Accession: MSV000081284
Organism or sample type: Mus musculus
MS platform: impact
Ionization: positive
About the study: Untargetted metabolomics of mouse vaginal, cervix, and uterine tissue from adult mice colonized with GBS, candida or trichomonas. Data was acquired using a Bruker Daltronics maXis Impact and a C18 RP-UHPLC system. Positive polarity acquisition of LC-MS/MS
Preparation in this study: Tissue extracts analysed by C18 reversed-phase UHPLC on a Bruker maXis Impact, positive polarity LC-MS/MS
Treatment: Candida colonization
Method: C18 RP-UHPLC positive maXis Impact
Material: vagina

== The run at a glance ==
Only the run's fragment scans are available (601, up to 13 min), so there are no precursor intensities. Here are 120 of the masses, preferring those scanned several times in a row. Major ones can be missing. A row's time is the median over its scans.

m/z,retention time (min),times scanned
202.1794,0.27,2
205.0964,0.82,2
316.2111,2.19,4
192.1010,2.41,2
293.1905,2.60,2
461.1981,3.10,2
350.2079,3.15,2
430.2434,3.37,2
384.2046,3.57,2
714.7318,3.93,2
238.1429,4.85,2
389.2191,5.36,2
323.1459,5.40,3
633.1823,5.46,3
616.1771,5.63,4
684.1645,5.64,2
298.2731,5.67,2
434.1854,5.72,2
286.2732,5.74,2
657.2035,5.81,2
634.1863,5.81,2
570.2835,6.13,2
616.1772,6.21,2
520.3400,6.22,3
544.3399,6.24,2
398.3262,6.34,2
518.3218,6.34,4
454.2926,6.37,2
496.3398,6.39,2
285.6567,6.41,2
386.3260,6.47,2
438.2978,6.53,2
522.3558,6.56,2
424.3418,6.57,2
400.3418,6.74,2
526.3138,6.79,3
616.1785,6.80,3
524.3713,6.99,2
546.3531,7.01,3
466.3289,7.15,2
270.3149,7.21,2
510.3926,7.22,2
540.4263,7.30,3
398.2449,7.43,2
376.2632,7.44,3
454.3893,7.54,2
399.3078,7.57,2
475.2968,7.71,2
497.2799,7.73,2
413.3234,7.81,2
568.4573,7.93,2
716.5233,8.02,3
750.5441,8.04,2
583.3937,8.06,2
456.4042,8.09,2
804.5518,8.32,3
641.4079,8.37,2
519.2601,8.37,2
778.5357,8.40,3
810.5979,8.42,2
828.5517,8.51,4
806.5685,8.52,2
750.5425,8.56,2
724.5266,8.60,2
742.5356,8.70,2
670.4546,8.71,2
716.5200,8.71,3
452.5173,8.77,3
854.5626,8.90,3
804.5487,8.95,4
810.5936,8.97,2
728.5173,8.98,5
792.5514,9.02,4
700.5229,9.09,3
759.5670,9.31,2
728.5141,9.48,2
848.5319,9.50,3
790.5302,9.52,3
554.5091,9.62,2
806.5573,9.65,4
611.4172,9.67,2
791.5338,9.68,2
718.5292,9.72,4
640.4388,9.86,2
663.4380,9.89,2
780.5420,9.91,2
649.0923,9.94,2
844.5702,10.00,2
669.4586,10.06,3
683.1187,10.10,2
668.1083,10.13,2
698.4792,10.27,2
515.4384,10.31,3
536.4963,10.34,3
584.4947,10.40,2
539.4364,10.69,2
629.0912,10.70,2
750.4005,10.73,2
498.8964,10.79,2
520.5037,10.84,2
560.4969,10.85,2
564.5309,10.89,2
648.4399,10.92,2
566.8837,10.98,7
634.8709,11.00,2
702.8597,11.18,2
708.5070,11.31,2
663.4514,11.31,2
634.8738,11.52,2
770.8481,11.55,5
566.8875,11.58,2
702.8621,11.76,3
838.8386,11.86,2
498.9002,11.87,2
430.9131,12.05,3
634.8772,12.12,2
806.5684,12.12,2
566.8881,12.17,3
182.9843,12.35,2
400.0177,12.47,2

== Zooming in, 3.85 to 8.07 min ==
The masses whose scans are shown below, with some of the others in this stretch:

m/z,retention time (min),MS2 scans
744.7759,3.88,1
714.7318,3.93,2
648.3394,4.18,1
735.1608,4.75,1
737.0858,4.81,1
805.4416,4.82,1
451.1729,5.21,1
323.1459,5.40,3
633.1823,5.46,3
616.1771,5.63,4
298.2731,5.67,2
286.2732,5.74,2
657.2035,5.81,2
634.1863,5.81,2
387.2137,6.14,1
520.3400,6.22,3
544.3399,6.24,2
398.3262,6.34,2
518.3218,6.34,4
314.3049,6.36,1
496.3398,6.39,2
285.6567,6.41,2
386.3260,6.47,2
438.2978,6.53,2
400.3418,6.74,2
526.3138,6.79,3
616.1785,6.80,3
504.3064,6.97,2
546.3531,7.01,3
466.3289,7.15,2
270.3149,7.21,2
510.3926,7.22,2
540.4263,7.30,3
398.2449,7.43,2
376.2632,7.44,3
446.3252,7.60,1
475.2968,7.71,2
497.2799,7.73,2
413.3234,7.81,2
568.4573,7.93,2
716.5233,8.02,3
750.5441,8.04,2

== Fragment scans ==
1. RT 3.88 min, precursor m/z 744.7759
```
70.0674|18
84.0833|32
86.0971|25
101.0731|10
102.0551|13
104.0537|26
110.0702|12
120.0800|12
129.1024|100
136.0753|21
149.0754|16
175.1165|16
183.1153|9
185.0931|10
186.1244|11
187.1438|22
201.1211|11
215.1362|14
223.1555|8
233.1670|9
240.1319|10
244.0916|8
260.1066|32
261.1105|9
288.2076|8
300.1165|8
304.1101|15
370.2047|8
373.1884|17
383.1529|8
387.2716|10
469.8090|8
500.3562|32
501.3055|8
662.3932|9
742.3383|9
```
Low-mass fragments fit 129.1024 C6H13N2O+, 120.0800 C8H10N+, 102.0551 C4H8NO2+, 86.0971 C5H12N+. No formula scored well. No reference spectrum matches.

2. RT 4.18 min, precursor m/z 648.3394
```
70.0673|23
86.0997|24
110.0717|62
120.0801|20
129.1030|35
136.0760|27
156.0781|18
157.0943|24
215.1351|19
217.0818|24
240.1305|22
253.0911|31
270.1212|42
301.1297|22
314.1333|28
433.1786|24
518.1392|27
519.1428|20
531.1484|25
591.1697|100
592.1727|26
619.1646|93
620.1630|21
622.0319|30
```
Low-mass fragments fit 136.0760 C8H10NO+, 129.1030 C6H13N2O+, 120.0801 C8H10N+. No formula scored well. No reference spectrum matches.

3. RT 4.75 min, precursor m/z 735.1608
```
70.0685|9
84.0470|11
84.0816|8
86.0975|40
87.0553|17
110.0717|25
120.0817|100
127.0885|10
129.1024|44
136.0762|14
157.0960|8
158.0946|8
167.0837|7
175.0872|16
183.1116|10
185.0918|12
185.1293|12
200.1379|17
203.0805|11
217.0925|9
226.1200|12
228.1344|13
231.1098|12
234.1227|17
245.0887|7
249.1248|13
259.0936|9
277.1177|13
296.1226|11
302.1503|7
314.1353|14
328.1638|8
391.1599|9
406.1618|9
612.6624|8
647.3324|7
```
Low-mass fragments fit 136.0762 C8H10NO+, 120.0817 C8H10N+, 87.0553 C3H7N2O+, 84.0816 C5H10N+. No formula scored well. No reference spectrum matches.

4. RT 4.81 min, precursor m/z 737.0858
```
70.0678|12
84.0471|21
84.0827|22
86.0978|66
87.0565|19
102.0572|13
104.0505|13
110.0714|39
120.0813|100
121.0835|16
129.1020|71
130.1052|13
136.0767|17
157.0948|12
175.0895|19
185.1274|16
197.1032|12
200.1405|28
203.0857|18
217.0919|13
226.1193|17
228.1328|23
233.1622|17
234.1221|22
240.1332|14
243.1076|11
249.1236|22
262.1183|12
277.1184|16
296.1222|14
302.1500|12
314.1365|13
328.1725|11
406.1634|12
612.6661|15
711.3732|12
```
Low-mass fragments fit 120.0813 C8H10N+. No formula scored well. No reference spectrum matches.

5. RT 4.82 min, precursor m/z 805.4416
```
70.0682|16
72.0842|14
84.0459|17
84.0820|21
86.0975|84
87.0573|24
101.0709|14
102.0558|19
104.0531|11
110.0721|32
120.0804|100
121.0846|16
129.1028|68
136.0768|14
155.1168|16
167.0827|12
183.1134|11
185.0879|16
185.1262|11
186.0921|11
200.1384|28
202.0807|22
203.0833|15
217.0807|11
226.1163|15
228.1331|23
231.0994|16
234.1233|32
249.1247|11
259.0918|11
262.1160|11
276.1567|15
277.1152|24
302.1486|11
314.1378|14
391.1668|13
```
Low-mass fragments fit 129.1028 C6H13N2O+, 120.0804 C8H10N+, 102.0558 C4H8NO2+, 101.0709 C4H9N2O+. No formula scored well. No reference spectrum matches.

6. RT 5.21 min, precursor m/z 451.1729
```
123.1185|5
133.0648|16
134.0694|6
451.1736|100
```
Composition C24H28NaO7+; not identified further. This ion alone may not settle the call. Estimated probability 0.91.
Peak assignments: 451.1736 C24H28NaO7+ precursor; 133.0648 C9H9O+

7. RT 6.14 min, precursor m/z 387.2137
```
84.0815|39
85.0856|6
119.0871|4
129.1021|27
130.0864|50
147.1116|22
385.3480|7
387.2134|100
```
Low-mass fragments fit 130.0864 C6H12NO2+, 84.0815 C5H10N+. No formula scored well. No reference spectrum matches.

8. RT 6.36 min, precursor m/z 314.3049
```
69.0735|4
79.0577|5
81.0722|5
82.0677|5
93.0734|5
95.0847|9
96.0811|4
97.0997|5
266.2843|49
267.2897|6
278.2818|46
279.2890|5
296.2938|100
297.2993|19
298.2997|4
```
Likely formula C19H39NO2 ([M+H]+, ion C19H40NO2+). This scan alone may not settle the call. Estimated probability 0.88.
Peak assignments: 296.2938 C19H38NO+ (H2O lost); 266.2843 C18H36N+ (CH4O2 lost); 96.0811 C6H10N+; 95.0847 C7H11+

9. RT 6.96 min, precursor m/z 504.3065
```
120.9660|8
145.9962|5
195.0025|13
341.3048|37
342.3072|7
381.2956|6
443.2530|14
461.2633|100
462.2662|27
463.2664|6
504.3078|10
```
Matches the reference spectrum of LPE 18:0: C23H48NO7P, ion [M+Na]+. (lysophosphatidylethanolamine).
Peak assignments: 504.3078 C23H48NNaO7P+ precursor; 461.2633 C21H43NaO7P+ (C2H5N lost); 443.2530 C21H41NaO6P+ (C2H7NO lost); 381.2956 C21H42NaO4+; 341.3048 C21H41O3+; 195.0025 C3H9NaO6P+

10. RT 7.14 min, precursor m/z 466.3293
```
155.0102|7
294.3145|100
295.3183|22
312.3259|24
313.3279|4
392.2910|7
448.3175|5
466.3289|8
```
Likely formula C23H48NO6P ([M+H]+, ion C23H49NO6P+). Estimated probability 0.98. Likely class: Glycerophospholipids.
Structure candidates for C23H48NO6P [M+H]+, most likely first: CCCCCCCCC=CCCCCCCCCNCCOP(=O)(O)OCC(O)CO (in silico), p=0.09; other, p=0.91
Peak assignments: 466.3289 C23H49NO6P+ precursor; 448.3175 C23H47NO5P+ (H2O lost); 392.2910 C20H43NO4P+ (C3H6O2 lost); 312.3259 C20H42NO+; 294.3145 C20H40N+; 155.0102 C3H8O5P+

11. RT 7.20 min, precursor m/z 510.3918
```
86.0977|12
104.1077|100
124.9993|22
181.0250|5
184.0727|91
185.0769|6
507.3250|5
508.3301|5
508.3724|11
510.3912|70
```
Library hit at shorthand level: LPC O-18:0 | C26H56NO6P | [M+H]+. Class: ether lysophosphatidylcholine.
Peak assignments: 510.3912 C26H57NO6P+ precursor; 184.0727 C5H15NO4P+; 124.9993 C2H6O4P+; 104.1077 C5H14NO+

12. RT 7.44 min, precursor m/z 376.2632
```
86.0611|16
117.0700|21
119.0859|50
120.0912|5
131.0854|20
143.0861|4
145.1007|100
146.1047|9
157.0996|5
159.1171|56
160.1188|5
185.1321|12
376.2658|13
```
Composition C26H34NO+; not identified further. Estimated probability 0.96.
Peak assignments: 376.2658 C26H34NO+ precursor; 185.1321 C14H17+; 159.1171 C12H15+; 145.1007 C11H13+; 143.0861 C11H11+; 131.0854 C10H11+; 119.0859 C9H11+; 117.0700 C9H9+

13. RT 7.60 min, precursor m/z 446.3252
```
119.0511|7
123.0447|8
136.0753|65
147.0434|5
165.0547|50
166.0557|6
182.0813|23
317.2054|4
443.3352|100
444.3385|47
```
Composition C27H44NO4+; not identified further. Some main peaks are unassigned, so the spectrum may be mixed.

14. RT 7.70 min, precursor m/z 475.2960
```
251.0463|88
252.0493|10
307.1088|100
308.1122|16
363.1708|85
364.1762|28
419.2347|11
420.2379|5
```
Likely formula C28H43O4P ([M+H]+, ion C28H44O4P+). Estimated probability 0.90. Likely class: Organic phosphoric acids and derivatives.
Peak assignments: 419.2347 C24H36O4P+ (C4H8 lost); 363.1708 C20H28O4P+; 307.1088 C16H20O4P+; 251.0463 C12H12O4P+

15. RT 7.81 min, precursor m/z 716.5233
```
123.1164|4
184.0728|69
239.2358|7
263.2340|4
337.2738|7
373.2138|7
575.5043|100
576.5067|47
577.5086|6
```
Composition C39H75NO8P+; not identified further. Estimated probability 1.00. Likely class: Glycerophospholipids.
Peak assignments: 575.5043 C37H67O4+; 337.2738 C21H37O3+; 239.2358 C16H31O+; 184.0728 C5H15NO4P+; 123.1164 C9H15+

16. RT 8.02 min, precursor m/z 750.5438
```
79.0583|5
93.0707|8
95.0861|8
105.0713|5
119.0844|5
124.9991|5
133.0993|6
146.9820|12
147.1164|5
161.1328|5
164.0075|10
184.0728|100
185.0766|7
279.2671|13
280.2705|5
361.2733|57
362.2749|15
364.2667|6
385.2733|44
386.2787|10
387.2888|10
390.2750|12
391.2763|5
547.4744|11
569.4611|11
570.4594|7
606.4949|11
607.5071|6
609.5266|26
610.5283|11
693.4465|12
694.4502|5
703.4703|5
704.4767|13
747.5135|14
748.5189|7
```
Composition C43H77NO7P+; not identified further. Estimated probability 0.99.
Peak assignments: 704.4767 C41H69O7P+•; 609.5266 C41H69O3+; 390.2750 C20H41NO4P+; 387.2888 C25H39O3+; 361.2733 C23H37O3+; 279.2671 C19H35O+; 184.0728 C5H15NO4P+; 161.1328 C12H17+; 147.1164 C11H15+; 124.9991 C2H6O4P+; 119.0844 C9H11+; 95.0861 C7H11+; 93.0707 C7H9+

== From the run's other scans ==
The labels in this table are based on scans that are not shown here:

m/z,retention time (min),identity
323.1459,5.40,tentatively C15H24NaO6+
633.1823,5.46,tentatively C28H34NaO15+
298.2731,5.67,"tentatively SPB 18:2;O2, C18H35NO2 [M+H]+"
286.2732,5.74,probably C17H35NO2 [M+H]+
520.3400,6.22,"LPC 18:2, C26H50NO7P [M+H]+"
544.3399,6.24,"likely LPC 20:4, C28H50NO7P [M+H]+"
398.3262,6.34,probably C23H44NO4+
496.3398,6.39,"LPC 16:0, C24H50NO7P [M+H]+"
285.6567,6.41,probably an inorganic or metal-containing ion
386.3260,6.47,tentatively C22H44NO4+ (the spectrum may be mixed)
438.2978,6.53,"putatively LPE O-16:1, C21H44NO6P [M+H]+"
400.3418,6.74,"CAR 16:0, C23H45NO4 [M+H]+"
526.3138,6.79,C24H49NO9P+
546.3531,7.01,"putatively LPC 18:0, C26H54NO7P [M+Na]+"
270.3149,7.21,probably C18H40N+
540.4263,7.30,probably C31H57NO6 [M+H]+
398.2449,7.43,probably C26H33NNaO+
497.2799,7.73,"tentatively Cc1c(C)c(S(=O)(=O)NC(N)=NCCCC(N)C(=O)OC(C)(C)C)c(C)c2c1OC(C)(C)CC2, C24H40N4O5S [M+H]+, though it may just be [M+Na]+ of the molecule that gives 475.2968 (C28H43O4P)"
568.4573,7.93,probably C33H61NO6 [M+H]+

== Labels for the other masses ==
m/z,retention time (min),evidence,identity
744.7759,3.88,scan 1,unknown
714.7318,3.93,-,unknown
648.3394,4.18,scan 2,unknown
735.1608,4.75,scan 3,unknown
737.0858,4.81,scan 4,unknown
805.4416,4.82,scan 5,unknown
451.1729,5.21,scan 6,probably C24H28NaO7+
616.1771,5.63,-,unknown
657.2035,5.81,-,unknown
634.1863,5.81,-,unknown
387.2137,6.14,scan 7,unknown
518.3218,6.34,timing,probably [M+Na]+ of the molecule that gives 496.3398 (LPC 16:0)
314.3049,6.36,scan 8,probably C19H39NO2 [M+H]+
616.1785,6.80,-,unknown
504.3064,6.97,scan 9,"putatively LPE 18:0, C23H48NO7P [M+Na]+"
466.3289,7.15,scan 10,probably C23H48NO6P [M+H]+
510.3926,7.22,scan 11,"putatively LPC O-18:0, C26H56NO6P [M+H]+"
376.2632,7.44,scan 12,C26H34NO+
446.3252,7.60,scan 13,probably C27H44NO4+ (the spectrum may be mixed)
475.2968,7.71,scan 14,probably C28H43O4P [M+H]+
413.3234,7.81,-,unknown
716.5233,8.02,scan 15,C39H75NO8P+
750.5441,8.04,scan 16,C43H77NO7P+

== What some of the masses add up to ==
- At 6.39 min, 2 masses probably come from one molecule, LPC 16:0 (C24H50NO7P): 496.3398 [M+H]+ and 518.3218 [M+Na]+.